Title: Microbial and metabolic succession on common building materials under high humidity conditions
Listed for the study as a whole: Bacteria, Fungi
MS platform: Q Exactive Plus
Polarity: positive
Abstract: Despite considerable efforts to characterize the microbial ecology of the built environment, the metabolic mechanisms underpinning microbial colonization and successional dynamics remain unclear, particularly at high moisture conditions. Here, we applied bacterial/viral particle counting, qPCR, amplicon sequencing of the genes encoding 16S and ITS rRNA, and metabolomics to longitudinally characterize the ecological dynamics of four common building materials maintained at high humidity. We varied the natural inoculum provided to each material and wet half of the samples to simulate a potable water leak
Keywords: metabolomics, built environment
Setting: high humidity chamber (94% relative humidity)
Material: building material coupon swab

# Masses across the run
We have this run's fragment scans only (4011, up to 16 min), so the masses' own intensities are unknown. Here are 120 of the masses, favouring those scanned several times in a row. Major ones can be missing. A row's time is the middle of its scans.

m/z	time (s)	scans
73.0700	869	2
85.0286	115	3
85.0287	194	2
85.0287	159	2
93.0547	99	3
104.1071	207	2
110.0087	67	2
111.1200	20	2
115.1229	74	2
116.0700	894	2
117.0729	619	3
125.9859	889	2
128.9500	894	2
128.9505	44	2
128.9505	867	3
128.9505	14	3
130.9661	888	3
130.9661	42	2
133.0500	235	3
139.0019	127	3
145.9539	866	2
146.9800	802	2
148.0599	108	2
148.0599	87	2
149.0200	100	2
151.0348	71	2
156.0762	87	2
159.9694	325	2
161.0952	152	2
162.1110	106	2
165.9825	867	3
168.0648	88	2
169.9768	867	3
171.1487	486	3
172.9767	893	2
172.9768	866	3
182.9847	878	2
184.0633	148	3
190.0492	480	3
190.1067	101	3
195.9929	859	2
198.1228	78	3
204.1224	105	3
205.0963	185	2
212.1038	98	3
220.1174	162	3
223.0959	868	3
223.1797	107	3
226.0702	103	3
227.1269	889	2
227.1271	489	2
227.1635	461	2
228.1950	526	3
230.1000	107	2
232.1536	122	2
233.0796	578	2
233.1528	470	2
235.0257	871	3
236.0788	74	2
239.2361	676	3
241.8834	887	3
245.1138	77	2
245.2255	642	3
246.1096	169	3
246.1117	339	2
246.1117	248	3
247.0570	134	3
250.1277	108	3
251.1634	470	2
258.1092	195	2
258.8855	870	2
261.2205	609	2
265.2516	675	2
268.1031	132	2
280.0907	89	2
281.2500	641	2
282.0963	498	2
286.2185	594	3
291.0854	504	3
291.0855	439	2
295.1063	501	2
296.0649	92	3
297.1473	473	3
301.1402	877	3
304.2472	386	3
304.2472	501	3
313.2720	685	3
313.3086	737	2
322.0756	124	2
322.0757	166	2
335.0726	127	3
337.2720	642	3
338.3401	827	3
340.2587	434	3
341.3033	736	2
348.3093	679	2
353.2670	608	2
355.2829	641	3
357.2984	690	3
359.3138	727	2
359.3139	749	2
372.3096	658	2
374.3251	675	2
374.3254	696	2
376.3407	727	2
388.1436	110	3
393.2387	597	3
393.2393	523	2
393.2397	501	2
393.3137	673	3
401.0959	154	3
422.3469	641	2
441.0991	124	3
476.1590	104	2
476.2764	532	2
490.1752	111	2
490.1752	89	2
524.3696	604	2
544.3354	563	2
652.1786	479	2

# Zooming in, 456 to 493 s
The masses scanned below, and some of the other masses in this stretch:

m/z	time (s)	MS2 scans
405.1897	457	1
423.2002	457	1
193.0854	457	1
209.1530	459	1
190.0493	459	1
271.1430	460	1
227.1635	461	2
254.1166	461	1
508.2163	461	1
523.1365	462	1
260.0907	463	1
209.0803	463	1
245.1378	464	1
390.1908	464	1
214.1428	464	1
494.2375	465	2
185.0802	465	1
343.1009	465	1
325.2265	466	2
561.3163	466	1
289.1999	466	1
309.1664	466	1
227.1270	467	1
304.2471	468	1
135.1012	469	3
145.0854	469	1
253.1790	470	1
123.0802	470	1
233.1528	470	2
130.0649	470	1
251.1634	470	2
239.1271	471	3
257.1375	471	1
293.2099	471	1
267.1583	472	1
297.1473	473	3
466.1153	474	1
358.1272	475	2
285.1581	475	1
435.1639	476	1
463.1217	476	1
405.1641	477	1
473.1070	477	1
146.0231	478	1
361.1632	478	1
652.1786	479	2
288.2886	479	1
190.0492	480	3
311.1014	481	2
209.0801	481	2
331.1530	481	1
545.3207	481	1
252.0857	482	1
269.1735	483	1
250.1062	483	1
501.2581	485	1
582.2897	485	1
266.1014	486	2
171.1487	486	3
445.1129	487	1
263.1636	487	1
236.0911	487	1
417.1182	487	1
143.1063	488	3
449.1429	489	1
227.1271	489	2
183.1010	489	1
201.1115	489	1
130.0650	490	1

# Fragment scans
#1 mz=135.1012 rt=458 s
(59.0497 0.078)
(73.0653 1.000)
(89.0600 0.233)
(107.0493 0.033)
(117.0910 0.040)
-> Composition C6H15O3+; not identified further. Confidence 1.00. Class: Organooxygen compounds.
Peak formulas, by exact mass:
59.0497 C3H7O+ loss of C3H8O2
73.0653 C4H9O+ loss of C2H6O2
89.0600 C4H9O2+ loss of C2H6O

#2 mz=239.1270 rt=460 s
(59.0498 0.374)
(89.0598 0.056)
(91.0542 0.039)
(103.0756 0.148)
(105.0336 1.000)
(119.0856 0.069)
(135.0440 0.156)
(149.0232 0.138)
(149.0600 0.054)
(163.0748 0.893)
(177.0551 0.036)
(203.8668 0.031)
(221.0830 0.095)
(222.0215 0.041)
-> Likely formula C13H18O4 ([M+H]+, ion C13H19O4+). Confidence 0.97.
Candidates for C13H18O4 [M+H]+, with the chance of each:
2-[2-(2-methoxyethoxy)ethoxy]-1-phenylethanone, COCCOCCOCC(=O)c1ccccc1: 14%
1-(2-hydroxypropoxy)propan-2-yl benzoate, CC(O)COCC(C)OC(=O)c1ccccc1: 9%
something else: 77%
Peak formulas, by exact mass:
59.0498 C3H7O+
89.0598 C4H9O2+
103.0756 C5H11O2+
105.0336 C7H5O+
119.0856 C9H11+
135.0440 C8H7O2+
149.0600 C9H9O2+ loss of C4H10O2
163.0748 C10H11O2+ loss of C3H8O2

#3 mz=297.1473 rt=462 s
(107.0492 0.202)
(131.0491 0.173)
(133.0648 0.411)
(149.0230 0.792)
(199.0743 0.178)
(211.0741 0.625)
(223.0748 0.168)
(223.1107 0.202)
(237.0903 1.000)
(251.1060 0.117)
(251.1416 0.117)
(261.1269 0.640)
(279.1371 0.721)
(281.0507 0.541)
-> Ion formula probably C19H21O3+. Confidence 0.80.
Peak formulas, by exact mass:
107.0492 C7H7O+
131.0491 C9H7O+
133.0648 C9H9O+
149.0230 C8H5O3+
223.0748 C15H11O2+ loss of C4H10O
223.1107 C16H15O+ loss of C3H6O2
237.0903 C16H13O2+ loss of C3H8O
251.1060 C17H15O2+ loss of C2H6O
261.1269 C19H17O+ loss of 2 H2O
279.1371 C19H19O2+ loss of H2O

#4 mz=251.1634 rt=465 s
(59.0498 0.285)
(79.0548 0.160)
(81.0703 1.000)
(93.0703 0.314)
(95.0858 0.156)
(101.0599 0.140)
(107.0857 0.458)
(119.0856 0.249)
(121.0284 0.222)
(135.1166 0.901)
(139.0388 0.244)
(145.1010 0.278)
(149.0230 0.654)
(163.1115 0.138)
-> Likely formula C15H22O3 ([M+H]+, ion C15H23O3+). Confidence 0.92.
Peak formulas, by exact mass:
59.0498 C3H7O+
79.0548 C6H7+
81.0703 C6H9+
93.0703 C7H9+
95.0858 C7H11+
101.0599 C5H9O2+
107.0857 C8H11+
119.0856 C9H11+
121.0284 C7H5O2+
135.1166 C10H15+
139.0388 C7H7O3+
145.1010 C11H13+
163.1115 C11H15O+ loss of C4H8O2

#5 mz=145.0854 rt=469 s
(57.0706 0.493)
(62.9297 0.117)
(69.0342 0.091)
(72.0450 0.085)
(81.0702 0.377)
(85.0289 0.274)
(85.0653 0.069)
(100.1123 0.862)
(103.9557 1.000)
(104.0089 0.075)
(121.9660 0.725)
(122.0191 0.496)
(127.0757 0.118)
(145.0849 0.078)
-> Likely formula C7H12O3 ([M+H]+, ion C7H13O3+). Some main peaks are unassigned, so the spectrum may be mixed.

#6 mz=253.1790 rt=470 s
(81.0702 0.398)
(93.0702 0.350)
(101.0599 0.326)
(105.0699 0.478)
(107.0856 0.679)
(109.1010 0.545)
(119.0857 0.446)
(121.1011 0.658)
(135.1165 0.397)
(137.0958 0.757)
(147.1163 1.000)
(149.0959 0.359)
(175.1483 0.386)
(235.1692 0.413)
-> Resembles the [M+H-H2O]+ spectrum of 5-hydroxyculmorin (CC1(C)C(O)CCC2(C)C3C(O)CC2(C)C(O)C31, m/z 237.1849); the precursor differs by +O. (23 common, 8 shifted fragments) Ion formula C15H25O3+. The scaffold is a hypothesis.
Peak formulas, by exact mass:
81.0702 C6H9+
93.0702 C7H9+
101.0599 C5H9O2+
105.0699 C8H9+
107.0856 C8H11+
109.1010 C8H13+
119.0857 C9H11+
121.1011 C9H13+
135.1165 C10H15+
137.0958 C9H13O+
147.1163 C11H15+
149.0959 C10H13O+
175.1483 C13H19+ loss of C2H6O3
235.1692 C15H23O2+ loss of H2O

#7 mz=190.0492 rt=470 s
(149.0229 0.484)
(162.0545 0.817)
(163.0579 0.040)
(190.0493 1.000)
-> Composition C10H8NO3+; not identified further. Confidence 1.00.
Peak formulas, by exact mass:
149.0229 C8H5O3+ loss of C2H3N
162.0545 C9H8NO2+ loss of CO
190.0493 C10H8NO3+ (precursor)

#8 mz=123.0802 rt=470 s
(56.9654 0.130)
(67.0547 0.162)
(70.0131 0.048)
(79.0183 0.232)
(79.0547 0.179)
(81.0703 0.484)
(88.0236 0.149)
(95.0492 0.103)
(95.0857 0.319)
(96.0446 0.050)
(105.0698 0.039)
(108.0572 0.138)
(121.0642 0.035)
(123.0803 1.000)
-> Composition C8H11O+; not identified further. Possibly formed in the source. Confidence 1.00.
Peak formulas, by exact mass:
67.0547 C5H7+ loss of C3H4O
79.0183 C5H3O+ loss of C3H8
79.0547 C6H7+ loss of C2H4O
81.0703 C6H9+ loss of C2H2O
95.0492 C6H7O+ loss of C2H4
95.0857 C7H11+ loss of CO
105.0698 C8H9+ loss of H2O
108.0572 C7H8O+•
123.0803 C8H11O+ (precursor)

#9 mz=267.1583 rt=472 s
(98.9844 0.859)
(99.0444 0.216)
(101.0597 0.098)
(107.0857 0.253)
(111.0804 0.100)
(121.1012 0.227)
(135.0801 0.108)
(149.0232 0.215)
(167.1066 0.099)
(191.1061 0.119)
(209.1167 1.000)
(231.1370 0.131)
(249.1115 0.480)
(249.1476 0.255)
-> Composition C15H23O4+; not identified further. Confidence 1.00.
Peak formulas, by exact mass:
99.0444 C5H7O2+
101.0597 C5H9O2+
107.0857 C8H11+
111.0804 C7H11O+
121.1012 C9H13+
135.0801 C9H11O+
167.1066 C10H15O2+
191.1061 C12H15O2+ loss of C3H8O2
209.1167 C12H17O3+ loss of C3H6O
231.1370 C15H19O2+ loss of 2 H2O
249.1476 C15H21O3+ loss of H2O

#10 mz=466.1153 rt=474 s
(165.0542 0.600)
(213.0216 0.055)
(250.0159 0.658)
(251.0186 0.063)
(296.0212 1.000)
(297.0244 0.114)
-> Likely formula C21H23NO9S ([M+H]+, ion C21H24NO9S+). Confidence 0.84.
Peak formulas, by exact mass:
165.0542 C9H9O3+
213.0216 C9H9O4S+
250.0159 C11H8NO4S+
296.0212 C12H10NO6S+

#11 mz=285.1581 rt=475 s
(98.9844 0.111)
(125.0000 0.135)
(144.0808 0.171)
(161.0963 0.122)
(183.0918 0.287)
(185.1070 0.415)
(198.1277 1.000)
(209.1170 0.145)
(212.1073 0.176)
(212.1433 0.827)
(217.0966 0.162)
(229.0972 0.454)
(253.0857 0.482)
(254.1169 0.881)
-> Likely formula C17H20N2O2 ([M+H]+, ion C17H21N2O2+). Confidence 0.95.
Candidates for C17H20N2O2 [M+H]+, with the chance of each:
Penipaline A, CC(C)=CCc1cccc2c3c([nH]c12)CNC(C(=O)O)C3: 36%
CC(C)=CC1c2cccc3[nH]cc(c23)CC(C(=O)O)N1C (in silico): 4%
something else: 60%
Peak formulas, by exact mass:
144.0808 C10H10N+
161.0963 C11H13O+
183.0918 C12H11N2+
185.1070 C12H13N2+
198.1277 C14H16N+ loss of C3H5NO2
212.1073 C14H14NO+ loss of C3H7NO
212.1433 C15H18N+ loss of C2H3NO2
217.0966 C12H13N2O2+ loss of C5H8
229.0972 C13H13N2O2+ loss of C4H8
254.1169 C16H16NO2+ loss of CH5N

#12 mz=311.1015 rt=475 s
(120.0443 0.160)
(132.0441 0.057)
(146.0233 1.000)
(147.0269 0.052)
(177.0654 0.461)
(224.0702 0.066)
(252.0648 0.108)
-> [M+H]+ of Cyclopenol (C17H14N2O4); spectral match. CN1C(=O)c2ccccc2NC(=O)C12OC2c1cccc(O)c1 No standard was run, so an isomer is possible. Class: Benzodiazepines.
Peak formulas, by exact mass:
120.0443 C7H6NO+
132.0441 C8H6NO+
177.0654 C9H9N2O2+
224.0702 C14H10NO2+ loss of C3H5NO2
252.0648 C15H10NO3+ loss of C2H5NO

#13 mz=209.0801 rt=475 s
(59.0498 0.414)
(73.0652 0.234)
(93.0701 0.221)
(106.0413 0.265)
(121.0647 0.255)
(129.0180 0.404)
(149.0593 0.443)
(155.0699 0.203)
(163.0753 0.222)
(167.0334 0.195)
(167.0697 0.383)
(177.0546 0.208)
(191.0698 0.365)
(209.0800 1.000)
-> Composition C11H13O4+; not identified further. Confidence 1.00.
Peak formulas, by exact mass:
59.0498 C3H7O+
73.0652 C4H9O+
93.0701 C7H9+
106.0413 C7H6O+•
121.0647 C8H9O+ loss of C3H4O3
129.0180 C5H5O4+ loss of C6H8
149.0593 C9H9O2+ loss of C2H4O2
155.0699 C8H11O3+ loss of C3H2O
163.0753 C10H11O2+ loss of CH2O2
167.0334 C8H7O4+ loss of C3H6
167.0697 C9H11O3+ loss of C2H2O
177.0546 C10H9O3+ loss of CH4O
191.0698 C11H11O3+ loss of H2O
209.0800 C11H13O4+ (precursor)

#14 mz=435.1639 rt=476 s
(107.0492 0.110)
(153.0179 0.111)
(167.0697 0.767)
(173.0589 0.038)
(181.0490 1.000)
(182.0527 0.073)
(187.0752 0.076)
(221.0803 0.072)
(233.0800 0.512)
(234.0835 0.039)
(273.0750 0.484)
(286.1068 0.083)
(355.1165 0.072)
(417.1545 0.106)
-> Likely formula C22H26O9 ([M+H]+, ion C22H27O9+). Confidence 0.99. Class: Furanoid lignans.
Candidates for C22H26O9 [M+H]+, with the chance of each:
Ciwujiatone, COc1cc(C(=O)C2COC(c3cc(OC)c(O)c(OC)c3)C2CO)cc(OC)c1O: 43%
something else: 57%
Peak formulas, by exact mass:
107.0492 C7H7O+
153.0179 C7H5O4+
167.0697 C9H11O3+
181.0490 C9H9O4+
187.0752 C12H11O2+
221.0803 C12H13O4+
233.0800 C13H13O4+
273.0750 C15H13O5+
355.1165 C20H19O6+
417.1545 C22H25O8+ loss of H2O

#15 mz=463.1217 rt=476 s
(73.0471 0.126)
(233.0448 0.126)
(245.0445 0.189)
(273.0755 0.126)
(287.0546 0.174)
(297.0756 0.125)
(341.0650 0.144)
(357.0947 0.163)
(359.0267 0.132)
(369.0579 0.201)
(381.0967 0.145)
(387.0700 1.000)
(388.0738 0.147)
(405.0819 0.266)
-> Composition C22H23O11+; not identified further. Confidence 1.00.
Peak formulas, by exact mass:
233.0448 C12H9O5+
245.0445 C13H9O5+
273.0755 C15H13O5+
287.0546 C15H11O6+
297.0756 C17H13O5+
341.0650 C18H13O7+
381.0967 C21H17O7+
387.0700 C19H15O9+ loss of C3H8O2
405.0819 C19H17O10+ loss of C3H6O

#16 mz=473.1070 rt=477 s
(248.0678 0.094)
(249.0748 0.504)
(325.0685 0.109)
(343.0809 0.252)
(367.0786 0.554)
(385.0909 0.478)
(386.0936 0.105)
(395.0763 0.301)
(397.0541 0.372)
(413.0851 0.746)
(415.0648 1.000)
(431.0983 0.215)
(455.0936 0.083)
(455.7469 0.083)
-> Likely formula C23H20O11 ([M+H]+, ion C23H21O11+). Confidence 0.95.
Peak formulas, by exact mass:
249.0748 C13H13O5+
343.0809 C18H15O7+
385.0909 C20H17O8+ loss of C3H4O3
395.0763 C21H15O8+ loss of C2H6O3
397.0541 C20H13O9+ loss of C3H8O2
413.0851 C21H17O9+ loss of C2H4O2
415.0648 C20H15O10+ loss of C3H6O
431.0983 C21H19O10+ loss of C2H2O

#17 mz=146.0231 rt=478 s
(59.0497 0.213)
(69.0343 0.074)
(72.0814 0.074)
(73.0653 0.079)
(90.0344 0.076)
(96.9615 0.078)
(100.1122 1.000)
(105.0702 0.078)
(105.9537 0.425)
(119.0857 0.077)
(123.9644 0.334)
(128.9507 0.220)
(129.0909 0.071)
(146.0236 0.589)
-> Low-mass fragments fit 90.0344 C6H4N+, 69.0343 C4H5O+.

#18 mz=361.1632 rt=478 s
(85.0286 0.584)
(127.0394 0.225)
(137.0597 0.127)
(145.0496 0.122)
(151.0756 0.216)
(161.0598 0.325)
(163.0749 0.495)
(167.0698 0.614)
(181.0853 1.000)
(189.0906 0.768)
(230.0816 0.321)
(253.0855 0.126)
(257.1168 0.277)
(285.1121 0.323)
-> Composition C20H25O6+; not identified further. Confidence 0.96.
Peak formulas, by exact mass:
85.0286 C4H5O2+
127.0394 C6H7O3+
137.0597 C8H9O2+
145.0496 C6H9O4+
151.0756 C9H11O2+
161.0598 C10H9O2+
163.0749 C10H11O2+
167.0698 C9H11O3+
181.0853 C10H13O3+
189.0906 C12H13O2+
257.1168 C16H17O3+
285.1121 C17H17O4+ loss of C3H8O2

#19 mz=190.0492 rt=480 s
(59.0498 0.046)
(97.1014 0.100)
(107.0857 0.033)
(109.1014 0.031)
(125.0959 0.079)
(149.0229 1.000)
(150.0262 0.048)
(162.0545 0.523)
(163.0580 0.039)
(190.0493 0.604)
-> Composition C10H8NO3+; not identified further. Confidence 0.99.
Peak formulas, by exact mass:
149.0229 C8H5O3+ loss of C2H3N
162.0545 C9H8NO2+ loss of CO
190.0493 C10H8NO3+ (precursor)

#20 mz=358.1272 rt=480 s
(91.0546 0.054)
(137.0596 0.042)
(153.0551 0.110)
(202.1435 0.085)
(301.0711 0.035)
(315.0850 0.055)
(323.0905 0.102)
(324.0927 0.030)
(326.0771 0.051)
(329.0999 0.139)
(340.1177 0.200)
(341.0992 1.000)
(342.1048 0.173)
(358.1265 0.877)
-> Likely formula C19H19NO6 ([M+H]+, ion C19H20NO6+).

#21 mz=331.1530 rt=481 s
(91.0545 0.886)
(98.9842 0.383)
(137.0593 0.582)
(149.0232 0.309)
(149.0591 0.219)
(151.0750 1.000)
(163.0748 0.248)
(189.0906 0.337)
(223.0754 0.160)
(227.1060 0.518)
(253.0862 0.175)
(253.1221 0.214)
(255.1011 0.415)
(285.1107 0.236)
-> Likely formula C19H22O5 ([M+H]+, ion C19H23O5+). Confidence 0.94.
Peak formulas, by exact mass:
91.0545 C7H7+
137.0593 C8H9O2+
149.0232 C8H5O3+
149.0591 C9H9O2+
151.0750 C9H11O2+
163.0748 C10H11O2+
189.0906 C12H13O2+
227.1060 C15H15O2+
253.0862 C16H13O3+
253.1221 C17H17O2+ loss of C2H6O3
255.1011 C16H15O3+ loss of C3H8O2
285.1107 C17H17O4+ loss of C2H6O

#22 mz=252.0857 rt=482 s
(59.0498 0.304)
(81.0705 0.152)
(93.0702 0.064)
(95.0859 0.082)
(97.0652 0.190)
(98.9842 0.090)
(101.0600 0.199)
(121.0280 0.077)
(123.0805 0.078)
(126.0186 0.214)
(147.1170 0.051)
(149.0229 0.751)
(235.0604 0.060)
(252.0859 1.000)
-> Ion formula probably C12H14NO5+. Confidence 0.72.
Peak formulas, by exact mass:
59.0498 C3H7O+
81.0705 C6H9+
93.0702 C7H9+
95.0859 C7H11+
97.0652 C6H9O+
101.0600 C5H9O2+
121.0280 C7H5O2+
123.0805 C8H11O+
126.0186 C5H4NO3+
149.0229 C8H5O3+
235.0604 C12H11O5+ loss of NH3
252.0859 C12H14NO5+ (precursor)

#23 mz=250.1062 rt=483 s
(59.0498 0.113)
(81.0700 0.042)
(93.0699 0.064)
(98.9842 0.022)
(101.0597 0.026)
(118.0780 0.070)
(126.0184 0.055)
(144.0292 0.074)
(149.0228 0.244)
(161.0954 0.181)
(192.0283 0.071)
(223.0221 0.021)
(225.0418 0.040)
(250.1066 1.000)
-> Ion formula probably C13H16NO4+. Confidence 0.53.
Peak formulas, by exact mass:
59.0498 C3H7O+
81.0700 C6H9+
93.0699 C7H9+
101.0597 C5H9O2+
118.0780 C9H10+•
126.0184 C5H4NO3+
144.0292 C5H6NO4+
149.0228 C8H5O3+
161.0954 C11H13O+ loss of C2H3NO3
192.0283 C9H6NO4+ loss of C4H10
250.1066 C13H16NO4+ (precursor)

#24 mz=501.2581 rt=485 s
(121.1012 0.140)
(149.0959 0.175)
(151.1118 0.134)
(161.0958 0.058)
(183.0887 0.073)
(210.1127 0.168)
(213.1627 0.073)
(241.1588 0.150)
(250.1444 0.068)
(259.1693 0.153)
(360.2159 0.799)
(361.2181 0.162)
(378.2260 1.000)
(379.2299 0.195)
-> Ion formula probably C27H37N2O7+. Confidence 0.63.
Peak formulas, by exact mass:
121.1012 C9H13+
149.0959 C10H13O+
151.1118 C10H15O+
161.0958 C11H13O+
210.1127 C11H16NO3+
241.1588 C17H21O+
250.1444 C14H20NO3+
259.1693 C17H23O2+
360.2159 C21H30NO4+
378.2260 C21H32NO5+

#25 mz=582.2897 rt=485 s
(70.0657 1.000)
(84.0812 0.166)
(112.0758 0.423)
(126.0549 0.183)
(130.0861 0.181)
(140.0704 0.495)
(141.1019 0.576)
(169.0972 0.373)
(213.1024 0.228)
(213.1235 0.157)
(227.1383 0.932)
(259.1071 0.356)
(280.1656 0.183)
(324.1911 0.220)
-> Tentatively CC1NC(=O)C(NC(=O)c2ccccc2)C(C)OC(=O)C2CCCCN2C(=O)C2CCCN2C(=O)C2CCCN2C1=O or a related isomer (C30H39N5O7, [M+H]+). Confidence 0.51. Class: Peptidomimetics.
Candidates for C30H39N5O7 [M+H]+, with the chance of each:
CC1NC(=O)C(NC(=O)c2ccccc2)C(C)OC(=O)C2CCCCN2C(=O)C2CCCN2C(=O)C2CCCN2C1=O: 39%
CC1NC(=O)C(NC(=O)c2ccccc2)C(C)OC(=O)C2CCCN2C(=O)C2CCCCN2C(=O)C2CCCN2C1=O: 16%
something else: 45%
Peak formulas, by exact mass:
70.0657 C4H8N+
84.0812 C5H10N+
112.0758 C6H10NO+
126.0549 C6H8NO2+
130.0861 C6H12NO2+
140.0704 C7H10NO2+
141.1019 C7H13N2O+
169.0972 C8H13N2O2+
213.1024 C13H13N2O+
213.1235 C10H17N2O3+
227.1383 C11H19N2O3+
259.1071 C14H15N2O3+
280.1656 C14H22N3O3+
324.1911 C16H26N3O4+

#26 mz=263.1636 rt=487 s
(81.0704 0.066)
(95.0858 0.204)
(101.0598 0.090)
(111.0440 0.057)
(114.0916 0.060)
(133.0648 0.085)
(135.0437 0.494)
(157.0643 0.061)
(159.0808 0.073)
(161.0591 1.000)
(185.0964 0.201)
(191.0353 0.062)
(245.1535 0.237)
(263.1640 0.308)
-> Composition C16H23O3+; not identified further. Confidence 1.00.
Peak formulas, by exact mass:
81.0704 C6H9+
95.0858 C7H11+
101.0598 C5H9O2+
111.0440 C6H7O2+
133.0648 C9H9O+
135.0437 C8H7O2+
159.0808 C11H11O+
161.0591 C10H9O2+
185.0964 C13H13O+
245.1535 C16H21O2+ loss of H2O
263.1640 C16H23O3+ (precursor)

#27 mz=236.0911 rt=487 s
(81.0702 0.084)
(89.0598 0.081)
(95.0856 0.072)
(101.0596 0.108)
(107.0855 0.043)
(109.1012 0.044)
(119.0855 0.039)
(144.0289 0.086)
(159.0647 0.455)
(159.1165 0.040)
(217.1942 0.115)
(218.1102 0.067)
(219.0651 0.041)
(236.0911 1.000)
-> Ion formula probably C12H14NO4+. Confidence 0.61.
Peak formulas, by exact mass:
81.0702 C6H9+
89.0598 C4H9O2+
95.0856 C7H11+
101.0596 C5H9O2+
107.0855 C8H11+
119.0855 C9H11+
144.0289 C5H6NO4+ loss of C7H8
159.0647 C7H11O4+ loss of C5H3N
219.0651 C12H11O4+ loss of NH3
236.0911 C12H14NO4+ (precursor)

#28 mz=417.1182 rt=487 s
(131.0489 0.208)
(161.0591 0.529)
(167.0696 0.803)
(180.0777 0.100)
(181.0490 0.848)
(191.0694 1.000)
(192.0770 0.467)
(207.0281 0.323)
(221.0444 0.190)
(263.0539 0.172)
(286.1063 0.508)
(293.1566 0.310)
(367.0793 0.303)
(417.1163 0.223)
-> Tentatively Cleomiscosin C, COc1cc(C2Oc3c(OC)cc4ccc(=O)oc4c3OC2CO)cc(OC)c1O or a related isomer (C21H20O9, [M+H]+). Confidence 0.52.
Candidates for C21H20O9 [M+H]+, with the chance of each:
Cleomiscosin C, COc1cc(C2Oc3c(OC)cc4ccc(=O)oc4c3OC2CO)cc(OC)c1O: 15%
Aleuritin, COc1cc(C2Oc3c(OC)cc4oc(=O)ccc4c3OC2CO)cc(OC)c1O: 4%
Clemiscosin D, COc1cc(C2Oc3c(c(OC)cc4ccc(=O)oc34)OC2CO)cc(OC)c1O: 4%
something else: 77%
Peak formulas, by exact mass:
131.0489 C9H7O+
161.0591 C10H9O2+
167.0696 C9H11O3+
180.0777 C10H12O3+•
181.0490 C9H9O4+
191.0694 C11H11O3+
207.0281 C10H7O5+
221.0444 C11H9O5+
263.0539 C13H11O6+
417.1163 C21H21O9+ (precursor)

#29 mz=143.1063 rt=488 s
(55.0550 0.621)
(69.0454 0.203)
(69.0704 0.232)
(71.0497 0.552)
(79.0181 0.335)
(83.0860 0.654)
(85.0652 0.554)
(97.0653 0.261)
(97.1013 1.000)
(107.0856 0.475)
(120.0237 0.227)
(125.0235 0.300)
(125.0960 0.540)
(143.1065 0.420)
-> Likely formula C8H14O2 ([M+H]+, ion C8H15O2+). Confidence 0.73.
Candidates for C8H14O2 [M+H]+, with the chance of each:
CCCC1CCCC(=O)O1: 8%
gamma-Octanolactone, CCCCC1CCC(=O)O1: 4%
something else: 88%
Peak formulas, by exact mass:
55.0550 C4H7+ loss of C4H8O2
69.0704 C5H9+ loss of C3H6O2
71.0497 C4H7O+ loss of C4H8O
83.0860 C6H11+ loss of C2H4O2
85.0652 C5H9O+ loss of C3H6O
97.0653 C6H9O+ loss of C2H6O
97.1013 C7H13+ loss of CH2O2
107.0856 C8H11+ loss of 2 H2O
125.0960 C8H13O+ loss of H2O
143.1065 C8H15O2+ (precursor)

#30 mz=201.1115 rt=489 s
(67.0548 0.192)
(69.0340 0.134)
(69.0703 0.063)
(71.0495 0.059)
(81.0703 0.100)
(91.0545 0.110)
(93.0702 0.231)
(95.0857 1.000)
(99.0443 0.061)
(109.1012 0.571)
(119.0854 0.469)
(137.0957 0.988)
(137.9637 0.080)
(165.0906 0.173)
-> Level 3: related to the [M+H]+ ion of Azelaic acid, O=C(O)CCCCCCCC(=O)O, with +C (+12.0000 Da). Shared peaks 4, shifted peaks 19. Formula C10H16O4, [M+H]+. Treat the relationship as a lead only.
Peak formulas, by exact mass:
67.0548 C5H7+
69.0340 C4H5O+
69.0703 C5H9+
71.0495 C4H7O+
81.0703 C6H9+
91.0545 C7H7+
93.0702 C7H9+
95.0857 C7H11+
99.0443 C5H7O2+
109.1012 C8H13+ loss of C2H4O4
119.0854 C9H11+
137.0957 C9H13O+ loss of CH2O2 + H2O
165.0906 C10H13O2+ loss of 2 H2O

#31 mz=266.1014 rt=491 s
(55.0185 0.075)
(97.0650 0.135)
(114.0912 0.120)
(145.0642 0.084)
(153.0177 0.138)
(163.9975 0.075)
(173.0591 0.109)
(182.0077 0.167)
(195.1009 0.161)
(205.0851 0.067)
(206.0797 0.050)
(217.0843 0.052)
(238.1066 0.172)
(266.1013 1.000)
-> Composition C13H16NO5+; not identified further. Confidence 0.99.
Peak formulas, by exact mass:
55.0185 C3H3O+
97.0650 C6H9O+
114.0912 C6H12NO+
145.0642 C10H9O+
153.0177 C7H5O4+
173.0591 C11H9O2+ loss of C2H7NO3
182.0077 C7H4NO5+ loss of C6H12
195.1009 C11H15O3+ loss of C2HNO2
205.0851 C12H13O3+ loss of CH3NO2
238.1066 C12H16NO4+ loss of CO
266.1013 C13H16NO5+ (precursor)

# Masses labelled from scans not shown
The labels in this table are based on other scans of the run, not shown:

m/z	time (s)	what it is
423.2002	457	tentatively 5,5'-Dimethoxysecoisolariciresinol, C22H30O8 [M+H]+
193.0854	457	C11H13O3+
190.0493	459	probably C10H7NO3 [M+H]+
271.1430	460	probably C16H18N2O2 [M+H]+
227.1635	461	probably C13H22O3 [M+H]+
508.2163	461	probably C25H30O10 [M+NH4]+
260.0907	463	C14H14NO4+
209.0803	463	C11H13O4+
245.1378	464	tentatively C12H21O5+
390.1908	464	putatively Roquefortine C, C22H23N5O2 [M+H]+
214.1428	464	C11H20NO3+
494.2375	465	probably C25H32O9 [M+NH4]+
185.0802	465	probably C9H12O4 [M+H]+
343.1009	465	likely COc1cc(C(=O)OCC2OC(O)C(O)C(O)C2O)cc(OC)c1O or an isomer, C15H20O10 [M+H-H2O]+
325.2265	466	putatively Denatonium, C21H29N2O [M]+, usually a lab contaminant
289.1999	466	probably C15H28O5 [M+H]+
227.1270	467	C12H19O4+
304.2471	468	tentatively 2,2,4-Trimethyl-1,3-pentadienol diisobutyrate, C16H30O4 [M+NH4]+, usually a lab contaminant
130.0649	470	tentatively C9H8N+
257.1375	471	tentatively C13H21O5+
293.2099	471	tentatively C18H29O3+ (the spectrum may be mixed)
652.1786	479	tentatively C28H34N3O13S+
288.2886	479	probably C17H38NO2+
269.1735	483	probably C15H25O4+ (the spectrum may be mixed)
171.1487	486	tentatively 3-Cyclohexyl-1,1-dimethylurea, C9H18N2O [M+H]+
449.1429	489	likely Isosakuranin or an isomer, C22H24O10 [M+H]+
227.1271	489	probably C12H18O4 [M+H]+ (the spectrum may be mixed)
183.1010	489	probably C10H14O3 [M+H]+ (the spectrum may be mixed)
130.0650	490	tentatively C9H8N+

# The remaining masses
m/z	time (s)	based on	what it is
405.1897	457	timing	probably [M+H-H2O]+ of the molecule that gives 423.2002 (tentatively 5,5'-Dimethoxysecoisolariciresinol)
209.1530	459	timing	probably [M+H-H2O]+ of the molecule that gives 227.1635 (C13H22O3)
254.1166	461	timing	probably [M+H-NH3]+ of the molecule that gives 271.1430 (C16H18N2O2)
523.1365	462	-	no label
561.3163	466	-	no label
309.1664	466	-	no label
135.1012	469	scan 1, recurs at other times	C6H15O3+ (perhaps background, or a peak's tail)
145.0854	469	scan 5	probably C7H12O3 [M+H]+ (the spectrum may be mixed)
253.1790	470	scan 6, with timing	probably [M+H-2H2O]+ of the molecule that gives 289.1999 (C15H28O5)
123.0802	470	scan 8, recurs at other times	C8H11O+ (perhaps background, or a peak's tail)
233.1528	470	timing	probably [M+H-H2O]+ of the molecule that gives 251.1634 (C15H22O3)
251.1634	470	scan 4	probably C15H22O3 [M+H]+
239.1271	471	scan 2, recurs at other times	probably C13H18O4 [M+H]+ (perhaps background, or a peak's tail)
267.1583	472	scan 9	C15H23O4+
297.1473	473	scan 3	tentatively C19H21O3+
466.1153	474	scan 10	probably C21H23NO9S [M+H]+
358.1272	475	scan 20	probably C19H19NO6 [M+H]+
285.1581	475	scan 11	probably C17H20N2O2 [M+H]+
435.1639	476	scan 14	probably C22H26O9 [M+H]+
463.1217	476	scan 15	C22H23O11+
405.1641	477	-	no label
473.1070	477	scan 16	probably C23H20O11 [M+H]+
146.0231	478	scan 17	no label
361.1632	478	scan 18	C20H25O6+
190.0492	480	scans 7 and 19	C10H8NO3+
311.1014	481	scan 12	putatively Cyclopenol, C17H14N2O4 [M+H]+
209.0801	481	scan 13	C11H13O4+
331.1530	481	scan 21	probably C19H22O5 [M+H]+
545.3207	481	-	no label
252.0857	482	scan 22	tentatively C12H14NO5+
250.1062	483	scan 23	tentatively C13H16NO4+
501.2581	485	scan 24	tentatively C27H37N2O7+
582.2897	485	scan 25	tentatively CC1NC(=O)C(NC(=O)c2ccccc2)C(C)OC(=O)C2CCCCN2C(=O)C2CCCN2C(=O)C2CCCN2C1=O or an isomer, C30H39N5O7 [M+H]+
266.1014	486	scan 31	C13H16NO5+
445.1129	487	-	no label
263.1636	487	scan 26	C16H23O3+
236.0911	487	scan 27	tentatively C12H14NO4+
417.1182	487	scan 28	tentatively Cleomiscosin C or an isomer, C21H20O9 [M+H]+
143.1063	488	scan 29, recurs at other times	probably C8H14O2 [M+H]+ (perhaps background, or a peak's tail)
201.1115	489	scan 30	probably C10H16O4 [M+H]+

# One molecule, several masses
- At 457 s, 2 masses probably come from one molecule, tentatively 5,5'-Dimethoxysecoisolariciresinol (C22H30O8): 423.2002 [M+H]+ and 405.1897 [M+H-H2O]+.
- At 460 s, 2 masses probably come from one molecule, C16H18N2O2: 271.1430 [M+H]+ and 254.1166 [M+H-NH3]+.
- At 461 s, 2 masses probably come from one molecule, C13H22O3: 227.1635 [M+H]+ and 209.1530 [M+H-H2O]+.
- At 466 s, 2 masses probably come from one molecule, C15H28O5: 289.1999 [M+H]+ and 253.1790 [M+H-2H2O]+.
- At 470 s, 2 masses probably come from one molecule, C15H22O3: 251.1634 [M+H]+ and 233.1528 [M+H-H2O]+.